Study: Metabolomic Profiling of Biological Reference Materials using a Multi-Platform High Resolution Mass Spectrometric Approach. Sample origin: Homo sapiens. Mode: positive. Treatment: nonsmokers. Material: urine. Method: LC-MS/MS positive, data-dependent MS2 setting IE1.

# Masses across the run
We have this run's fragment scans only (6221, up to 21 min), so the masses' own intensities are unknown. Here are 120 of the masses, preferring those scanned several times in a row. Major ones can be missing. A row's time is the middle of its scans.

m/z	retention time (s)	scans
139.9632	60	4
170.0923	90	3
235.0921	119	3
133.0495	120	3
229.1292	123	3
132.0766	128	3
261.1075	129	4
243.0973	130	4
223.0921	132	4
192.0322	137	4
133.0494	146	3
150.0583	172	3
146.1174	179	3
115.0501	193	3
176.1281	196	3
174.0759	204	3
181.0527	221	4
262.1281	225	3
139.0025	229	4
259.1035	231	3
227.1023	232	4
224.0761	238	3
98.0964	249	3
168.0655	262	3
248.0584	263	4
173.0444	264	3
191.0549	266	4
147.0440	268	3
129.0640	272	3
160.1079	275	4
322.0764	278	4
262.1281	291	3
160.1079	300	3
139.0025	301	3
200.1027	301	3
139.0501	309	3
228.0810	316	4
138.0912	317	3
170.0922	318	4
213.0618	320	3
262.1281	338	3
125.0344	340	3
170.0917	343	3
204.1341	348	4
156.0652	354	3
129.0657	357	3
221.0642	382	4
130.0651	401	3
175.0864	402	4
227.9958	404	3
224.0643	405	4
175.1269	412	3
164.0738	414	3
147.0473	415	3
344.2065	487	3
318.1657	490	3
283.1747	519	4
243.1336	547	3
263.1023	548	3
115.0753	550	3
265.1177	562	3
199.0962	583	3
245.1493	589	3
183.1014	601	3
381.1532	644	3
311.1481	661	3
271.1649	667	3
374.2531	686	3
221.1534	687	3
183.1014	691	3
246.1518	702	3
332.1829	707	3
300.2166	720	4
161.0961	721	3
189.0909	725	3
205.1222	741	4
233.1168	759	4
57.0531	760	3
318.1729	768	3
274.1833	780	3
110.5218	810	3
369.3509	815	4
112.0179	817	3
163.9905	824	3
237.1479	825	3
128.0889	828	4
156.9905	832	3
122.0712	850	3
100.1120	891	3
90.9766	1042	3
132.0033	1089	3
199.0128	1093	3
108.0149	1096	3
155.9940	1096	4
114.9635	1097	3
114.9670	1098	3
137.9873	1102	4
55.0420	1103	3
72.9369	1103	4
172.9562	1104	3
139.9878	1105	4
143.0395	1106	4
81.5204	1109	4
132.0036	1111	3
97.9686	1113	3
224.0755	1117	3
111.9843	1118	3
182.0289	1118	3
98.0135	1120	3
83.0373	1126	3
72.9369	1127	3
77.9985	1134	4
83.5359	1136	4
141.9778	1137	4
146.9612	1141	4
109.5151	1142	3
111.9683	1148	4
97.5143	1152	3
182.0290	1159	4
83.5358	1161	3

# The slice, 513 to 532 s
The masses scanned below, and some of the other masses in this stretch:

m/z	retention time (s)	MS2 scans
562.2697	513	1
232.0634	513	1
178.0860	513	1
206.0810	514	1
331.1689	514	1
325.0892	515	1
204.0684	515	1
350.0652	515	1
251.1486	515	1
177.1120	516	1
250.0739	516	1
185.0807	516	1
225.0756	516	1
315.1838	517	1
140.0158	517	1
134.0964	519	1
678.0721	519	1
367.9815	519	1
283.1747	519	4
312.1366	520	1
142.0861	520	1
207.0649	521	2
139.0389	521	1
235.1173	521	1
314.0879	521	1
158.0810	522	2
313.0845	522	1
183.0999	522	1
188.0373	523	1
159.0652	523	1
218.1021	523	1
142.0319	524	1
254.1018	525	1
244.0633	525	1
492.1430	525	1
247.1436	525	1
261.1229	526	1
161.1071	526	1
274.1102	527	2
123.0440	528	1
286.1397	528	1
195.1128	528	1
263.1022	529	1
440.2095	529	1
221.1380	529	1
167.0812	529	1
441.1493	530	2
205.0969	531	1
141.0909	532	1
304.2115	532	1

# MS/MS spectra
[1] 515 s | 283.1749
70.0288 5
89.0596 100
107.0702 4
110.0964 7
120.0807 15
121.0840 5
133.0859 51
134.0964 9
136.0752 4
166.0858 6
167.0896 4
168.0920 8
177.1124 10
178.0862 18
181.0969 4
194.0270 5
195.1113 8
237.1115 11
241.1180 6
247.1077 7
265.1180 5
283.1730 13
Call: By mass alone: 134.0964 C9H12N+, 133.0859 C6H13O3+, 120.0807 C8H10N+, 110.0964 C7H12N+, 89.0596 C4H9O2+. Possible markers: 133.0859 (polyethylene glycol unit), 120.0807 (phenylalanine immonium), 89.0596 (polyethylene glycol unit). Formula candidates: C12H27O7+, score 0.18. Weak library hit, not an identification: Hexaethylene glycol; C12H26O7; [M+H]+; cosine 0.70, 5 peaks.

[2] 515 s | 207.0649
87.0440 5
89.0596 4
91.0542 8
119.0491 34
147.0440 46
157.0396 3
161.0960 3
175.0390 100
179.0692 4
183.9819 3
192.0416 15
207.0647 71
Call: Neutral formula C11H12O5 ([M+H-H2O]+); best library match Sinapic acid, SMILES COc1cc(C=CC(=O)O)cc(OC)c1O. Belongs to Cinnamic acids and derivatives.
Annotated peaks:
- 91.0542 C7H7+ benzyl/tropylium
- 119.0491 C8H7O+
- 147.0440 C9H7O2+ coumaroyl acylium
- 175.0390 C10H7O3+
- 179.0692 C10H11O3+
- 192.0416 C10H8O4+•
- 207.0647 precursor

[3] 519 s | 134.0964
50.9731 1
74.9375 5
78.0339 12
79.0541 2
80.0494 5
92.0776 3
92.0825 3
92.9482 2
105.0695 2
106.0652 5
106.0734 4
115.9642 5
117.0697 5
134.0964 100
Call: Ion formula C9H12N+; adduct and structure open. Possibly formed in the source. Estimated probability 0.96.
Annotated peaks:
- 78.0339 C5H4N+
- 79.0541 C6H7+
- 80.0494 C5H6N+
- 105.0695 C8H9+
- 106.0652 C7H8N+
- 117.0697 C9H9+
- 134.0964 precursor

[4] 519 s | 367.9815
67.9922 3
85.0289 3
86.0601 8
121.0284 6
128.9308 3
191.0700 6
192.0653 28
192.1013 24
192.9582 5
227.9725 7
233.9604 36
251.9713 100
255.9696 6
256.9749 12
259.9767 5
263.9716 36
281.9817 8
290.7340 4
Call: Reads as inorganic or metal-containing ion. Estimated probability 0.65.

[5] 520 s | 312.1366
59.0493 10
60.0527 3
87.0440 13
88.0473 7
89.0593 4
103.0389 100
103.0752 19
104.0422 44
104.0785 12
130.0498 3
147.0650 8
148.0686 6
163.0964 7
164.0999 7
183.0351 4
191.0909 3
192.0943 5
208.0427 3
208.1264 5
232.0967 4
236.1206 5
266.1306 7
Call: By mass alone: 103.0752 C5H11O2+, 103.0389 C4H7O3+, 87.0440 C4H7O2+, 59.0493 C3H7O+.

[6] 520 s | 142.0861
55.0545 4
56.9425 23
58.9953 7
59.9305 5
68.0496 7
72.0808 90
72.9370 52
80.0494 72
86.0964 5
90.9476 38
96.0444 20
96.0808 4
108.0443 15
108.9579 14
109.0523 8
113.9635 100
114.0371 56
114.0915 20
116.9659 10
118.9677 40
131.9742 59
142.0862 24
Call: Tentative composition C7H12NO2+.

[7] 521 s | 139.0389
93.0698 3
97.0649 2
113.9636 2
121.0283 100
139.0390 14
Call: [M+H]+ of C7H6O3; best candidate, uncertain: Salicylic acid, O=C(O)c1ccccc1O. Estimated probability 0.56.
Chance of each structure for C7H6O3 [M+H]+:
- 0.56 Salicylic acid, O=C(O)c1ccccc1O
- 0.04 4-oxocyclohexa-1,5-diene-1-carboxylic acid, O=C1C=CC(C(=O)O)=CC1
- 0.40 other
Annotated peaks:
- 121.0283 C7H5O2+
- 139.0390 precursor

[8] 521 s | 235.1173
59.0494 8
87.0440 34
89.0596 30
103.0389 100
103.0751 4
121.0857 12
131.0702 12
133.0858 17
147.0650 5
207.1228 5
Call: Likely formula C10H18O6 ([M+H]+, ion C10H19O6+). Estimated probability 0.72.
Chance of each structure:
- 0.12 O=C1COCCOCCOCCOCCO1 as [M+H]+ (in silico)
- 0.05 O=C(CO)OCCOCCOCCOCCO as [M+H-H2O]+
- 0.83 other
Annotated peaks:
- 59.0494 C3H7O+
- 87.0440 C4H7O2+
- 89.0596 C4H9O2+
- 103.0389 C4H7O3+
- 103.0751 C5H11O2+
- 121.0857 C5H13O3+
- 131.0702 C6H11O3+
- 133.0858 C6H13O3+
- 147.0650 C6H11O4+
- 207.1228 C9H19O5+

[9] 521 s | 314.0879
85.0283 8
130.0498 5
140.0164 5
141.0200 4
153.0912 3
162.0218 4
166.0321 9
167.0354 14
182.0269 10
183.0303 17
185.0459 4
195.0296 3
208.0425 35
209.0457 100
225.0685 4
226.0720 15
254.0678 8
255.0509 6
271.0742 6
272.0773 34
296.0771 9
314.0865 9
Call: Ion formula C13H17N2O5S+; adduct and structure open. The selected precursor is its M+1 isotope peak.

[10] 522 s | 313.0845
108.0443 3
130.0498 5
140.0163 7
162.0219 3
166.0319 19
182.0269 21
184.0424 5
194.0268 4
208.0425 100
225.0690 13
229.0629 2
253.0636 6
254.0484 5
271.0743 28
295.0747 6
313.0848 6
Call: [M+H]+ of C13H16N2O5S, probably Acetaminophen mercapturate, CC(=O)Nc1ccc(O)c(SCC(NC(C)=O)C(=O)O)c1. Estimated probability 0.75. Likely class: Carboxylic acids and derivatives.
Chance of each structure for C13H16N2O5S [M+H]+:
- 0.75 Acetaminophen mercapturate, CC(=O)Nc1ccc(O)c(SCC(NC(C)=O)C(=O)O)c1
- 0.25 other
Annotated peaks:
- 130.0498 C5H8NO3+ (*CC(NC(C)=O)C(=O)O)
- 140.0163 C6H6NOS+
- 166.0319 C8H8NOS+
- 182.0269 C8H8NO2S+ (*Sc1cc(NC(C)=O)ccc1O)
- 184.0424 C8H10NO2S+ (*Sc1cc(NC(C)=O)ccc1O)
- 208.0425 C10H10NO2S+
- 225.0690 C10H13N2O2S+
- 253.0636 C11H13N2O3S+
- 254.0484 C11H12NO4S+
- 271.0743 C11H15N2O4S+
- 295.0747 C13H15N2O4S+
- 313.0848 precursor

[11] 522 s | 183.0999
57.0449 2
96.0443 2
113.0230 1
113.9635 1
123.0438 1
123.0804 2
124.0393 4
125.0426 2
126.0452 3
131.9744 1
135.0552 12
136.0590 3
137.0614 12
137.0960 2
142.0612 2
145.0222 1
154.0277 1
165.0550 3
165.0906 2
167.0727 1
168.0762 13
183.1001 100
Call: Neutral losses: H2O to 165.0906. By mass alone: 168.0762 C7H10N3O2+, 142.0612 C5H8N3O2+, 137.0960 C9H13O+, 124.0393 C6H6NO2+, 123.0804 C8H11O+, 123.0438 C7H7O2+, 113.0230 C5H5O3+.

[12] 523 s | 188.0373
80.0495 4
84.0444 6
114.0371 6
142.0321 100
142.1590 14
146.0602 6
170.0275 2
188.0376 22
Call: [M+H]+ of C7H9NO3S; best candidate, uncertain: O=C(O)C1CSC2CCC(=O)N21. Estimated probability 0.55.
Chance of each structure for C7H9NO3S [M+H]+:
- 0.55 O=C(O)C1CSC2CCC(=O)N21
- 0.45 other
Annotated peaks:
- 84.0444 C4H6NO+
- 114.0371 C5H8NS+
- 142.0321 C6H8NOS+
- 188.0376 precursor

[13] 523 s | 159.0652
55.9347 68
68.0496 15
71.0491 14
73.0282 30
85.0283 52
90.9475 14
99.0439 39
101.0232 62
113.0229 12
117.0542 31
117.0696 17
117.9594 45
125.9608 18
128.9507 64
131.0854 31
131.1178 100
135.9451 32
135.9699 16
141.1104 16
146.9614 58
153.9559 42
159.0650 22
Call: Tentative composition C7H11O4+. Much of the strong signal is not assigned to this ion.

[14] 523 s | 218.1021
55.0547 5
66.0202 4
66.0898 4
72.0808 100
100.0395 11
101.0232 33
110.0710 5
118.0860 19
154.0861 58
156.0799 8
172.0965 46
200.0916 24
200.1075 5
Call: [M+H]+ of C9H15NO5, probably 2-(3-carboxypropanoylamino)-3-methylbutanoic acid, CC(C)C(NC(=O)CCC(=O)O)C(=O)O. Estimated probability 0.72. Likely class: Carboxylic acids and derivatives.
Chance of each structure for C9H15NO5 [M+H]+:
- 0.72 2-(3-carboxypropanoylamino)-3-methylbutanoic acid, CC(C)C(NC(=O)CCC(=O)O)C(=O)O
- 0.28 other
Annotated peaks:
- 55.0547 C4H7+
- 72.0808 C4H10N+ valine immonium
- 100.0395 C4H6NO2+
- 101.0232 C4H5O3+ (*C(=O)CCC(=O)O)
- 118.0860 C5H12NO2+ (*NC(C(=O)O)C(C)C)
- 154.0861 C8H12NO2+
- 172.0965 C8H14NO3+
- 200.0916 C9H14NO4+

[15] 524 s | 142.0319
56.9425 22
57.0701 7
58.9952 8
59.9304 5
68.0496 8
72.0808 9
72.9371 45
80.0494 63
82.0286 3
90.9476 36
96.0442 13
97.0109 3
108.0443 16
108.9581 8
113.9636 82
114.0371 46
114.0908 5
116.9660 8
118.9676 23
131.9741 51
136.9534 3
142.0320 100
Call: Ion formula C6H8NOS+; adduct and structure open. Possibly formed in the source.

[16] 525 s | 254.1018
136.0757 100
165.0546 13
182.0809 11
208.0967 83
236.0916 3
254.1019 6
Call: [M+H]+ of C12H15NO5, probably N-Lactoyl-tyrosine (N-Lac-Tyr), CC(O)C(=O)NC(Cc1ccc(O)cc1)C(=O)O. Estimated probability 0.78. Likely class: Carboxylic acids and derivatives.
Chance of each structure for C12H15NO5 [M+H]+:
- 0.78 N-Lactoyl-tyrosine (N-Lac-Tyr), CC(O)C(=O)NC(Cc1ccc(O)cc1)C(=O)O
- 0.22 other
Annotated peaks:
- 136.0757 C8H10NO+ tyrosine immonium
- 165.0546 C9H9O3+ (*C(Cc1ccc(O)cc1)C(=O)O)
- 182.0809 C9H12NO3+ (*NC(Cc1ccc(O)cc1)C(=O)O)
- 208.0967 C11H14NO3+
- 254.1019 precursor

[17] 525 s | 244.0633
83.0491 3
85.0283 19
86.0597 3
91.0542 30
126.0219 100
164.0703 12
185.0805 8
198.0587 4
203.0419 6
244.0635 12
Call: Likely formula C10H13NO4S ([M+H]+, ion C10H14NO4S+). Estimated probability 0.93.
Chance of each structure for C10H13NO4S [M+H]+:
- 0.45 phenylacetyltaurine, O=C(Cc1ccccc1)NCCS(=O)(=O)O
- 0.55 other
Annotated peaks:
- 85.0283 C4H5O2+
- 91.0542 C7H7+
- 126.0219 C2H8NO3S+
- 164.0703 C9H10NO2+
- 185.0805 C9H13O4+
- 198.0587 C9H12NO2S+
- 244.0635 precursor

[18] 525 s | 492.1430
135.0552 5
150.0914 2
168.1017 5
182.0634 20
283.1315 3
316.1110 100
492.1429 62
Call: Tentative composition C22H26N3O8S+. Estimated probability 0.70.
Chance of each structure for C22H25N3O8S [M+H]+:
- 0.17 COc1c(C)cnc(CSc2nc3ccc(OC4OC(C(=O)O)C(O)C(O)C4O)cc3[nH]2)c1C (in silico)
- 0.83 other
Annotated peaks:
- 135.0552 C7H7N2O+
- 168.1017 C9H14NO2+
- 182.0634 C9H12NOS+
- 316.1110 C16H18N3O2S+
- 492.1429 precursor

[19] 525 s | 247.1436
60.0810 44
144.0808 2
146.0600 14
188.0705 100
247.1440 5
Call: [M]+ of C14H19N2O2: Hypaphorine, C[N+](C)(C)C(Cc1c[nH]c2ccccc12)C(=O)O. Estimated probability 0.90. Likely class: Carboxylic acids and derivatives.
Chance of each structure for C14H19N2O2 [M]+:
- 0.90 Hypaphorine, C[N+](C)(C)C(Cc1c[nH]c2ccccc12)C(=O)O
- 0.10 other
Annotated peaks:
- 60.0810 C3H10N+ protonated trimethylamine
- 146.0600 C9H8NO+
- 188.0705 C11H10NO2+ (*C(Cc1c[nH]c2ccccc12)C(=O)O)
- 247.1440 precursor

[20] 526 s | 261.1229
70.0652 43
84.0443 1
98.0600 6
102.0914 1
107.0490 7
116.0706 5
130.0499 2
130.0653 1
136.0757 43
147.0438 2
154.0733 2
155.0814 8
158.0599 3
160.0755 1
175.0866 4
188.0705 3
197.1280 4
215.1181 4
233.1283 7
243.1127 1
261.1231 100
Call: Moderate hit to cyclo(tyrosyl-prolyl), O=C1C(Cc2ccc(O)cc2)N=C(O)C2CCCN12; C14H16N2O3 as [M+H]+. The formula is firmer than the structure. (Organic acids and derivatives > Carboxylic acids and derivatives).
Annotated peaks:
- 70.0652 C4H8N+
- 98.0600 C5H8NO+
- 107.0490 C7H7O+
- 136.0757 C8H10NO+
- 147.0438 C9H7O2+
- 155.0814 C7H11N2O2+
- 233.1283 C13H17N2O2+
- 261.1231 precursor

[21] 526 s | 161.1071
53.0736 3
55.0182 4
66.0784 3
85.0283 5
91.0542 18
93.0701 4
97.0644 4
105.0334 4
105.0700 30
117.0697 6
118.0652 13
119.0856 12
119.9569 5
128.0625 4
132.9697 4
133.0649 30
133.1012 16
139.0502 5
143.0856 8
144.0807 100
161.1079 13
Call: Likely formula C10H12N2 ([M+H]+, ion C10H13N2+). Estimated probability 0.92.
Chance of each structure for C10H12N2 [M+H]+:
- 0.14 Anatabine, C1=CCC(c2cccnc2)NC1
- 0.86 other
Annotated peaks:
- 91.0542 C7H7+
- 105.0700 C8H9+
- 117.0697 C9H9+
- 118.0652 C8H8N+
- 119.0856 C9H11+
- 144.0807 C10H10N+
- 161.1079 precursor

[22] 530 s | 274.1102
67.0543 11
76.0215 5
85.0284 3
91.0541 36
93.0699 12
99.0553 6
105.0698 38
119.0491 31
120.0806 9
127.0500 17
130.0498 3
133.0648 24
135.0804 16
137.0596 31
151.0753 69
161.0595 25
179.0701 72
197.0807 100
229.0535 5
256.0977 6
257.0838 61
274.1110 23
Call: Tentative composition C12H20NO4S+. Estimated probability 0.81.
Annotated peaks:
- 67.0543 C5H7+
- 76.0215 C2H6NS+
- 91.0541 C7H7+
- 93.0699 C7H9+
- 105.0698 C8H9+
- 119.0491 C8H7O+
- 120.0806 C8H10N+
- 133.0648 C9H9O+
- 135.0804 C9H11O+
- 137.0596 C8H9O2+
- 151.0753 C9H11O2+
- 161.0595 C10H9O2+
- 179.0701 C10H11O3+
- 197.0807 C10H13O4+
- 229.0535 C10H13O4S+
- 257.0838 C12H17O4S+
- 274.1110 precursor

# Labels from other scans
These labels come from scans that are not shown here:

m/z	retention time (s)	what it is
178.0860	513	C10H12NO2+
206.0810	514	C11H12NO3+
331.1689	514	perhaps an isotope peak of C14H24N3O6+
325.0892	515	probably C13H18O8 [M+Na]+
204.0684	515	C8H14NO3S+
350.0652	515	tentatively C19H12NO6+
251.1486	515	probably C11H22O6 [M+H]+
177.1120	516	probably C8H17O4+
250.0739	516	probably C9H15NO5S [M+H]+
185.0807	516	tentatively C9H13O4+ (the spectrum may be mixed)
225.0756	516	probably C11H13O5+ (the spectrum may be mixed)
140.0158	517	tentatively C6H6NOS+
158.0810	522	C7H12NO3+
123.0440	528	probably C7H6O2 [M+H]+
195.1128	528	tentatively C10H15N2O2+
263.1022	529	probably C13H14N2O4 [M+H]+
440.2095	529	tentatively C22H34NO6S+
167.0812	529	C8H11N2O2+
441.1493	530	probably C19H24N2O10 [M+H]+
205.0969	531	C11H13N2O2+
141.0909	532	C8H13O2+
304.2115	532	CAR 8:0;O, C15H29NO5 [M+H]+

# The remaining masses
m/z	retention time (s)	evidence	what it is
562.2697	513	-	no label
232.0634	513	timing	probably [M+H-H2O]+ of the molecule that gives 250.0739 (C9H15NO5S)
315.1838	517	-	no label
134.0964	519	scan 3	C9H12N+
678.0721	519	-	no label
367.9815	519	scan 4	probably an inorganic or metal-containing ion
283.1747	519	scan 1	no label
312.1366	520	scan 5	no label
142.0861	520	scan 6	tentatively C7H12NO2+
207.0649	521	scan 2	putatively Sinapic acid, C11H12O5 [M+H-H2O]+
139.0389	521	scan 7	tentatively Salicylic acid, C7H6O3 [M+H]+
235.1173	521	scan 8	probably C10H18O6 [M+H]+
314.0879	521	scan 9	perhaps an isotope peak of C13H17N2O5S+
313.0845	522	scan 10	likely Acetaminophen mercapturate, C13H16N2O5S [M+H]+
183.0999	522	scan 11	no label
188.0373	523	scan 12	tentatively O=C(O)C1CSC2CCC(=O)N21, C7H9NO3S [M+H]+
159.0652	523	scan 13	tentatively C7H11O4+ (the spectrum may be mixed)
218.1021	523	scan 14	likely 2-(3-carboxypropanoylamino)-3-methylbutanoic acid, C9H15NO5 [M+H]+
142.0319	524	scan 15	probably C6H8NOS+
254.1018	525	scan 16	likely N-Lactoyl-tyrosine (N-Lac-Tyr), C12H15NO5 [M+H]+
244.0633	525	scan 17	probably C10H13NO4S [M+H]+
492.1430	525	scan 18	tentatively C22H26N3O8S+
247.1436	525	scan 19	Hypaphorine, C14H19N2O2 [M]+
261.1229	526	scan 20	tentatively cyclo(tyrosyl-prolyl) or an isomer, C14H16N2O3 [M+H]+
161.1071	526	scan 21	probably C10H12N2 [M+H]+
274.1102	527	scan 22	tentatively C12H20NO4S+
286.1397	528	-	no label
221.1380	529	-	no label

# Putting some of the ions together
- At 516 s, 2 masses probably come from one molecule, C9H15NO5S: 250.0739 [M+H]+ and 232.0634 [M+H-H2O]+.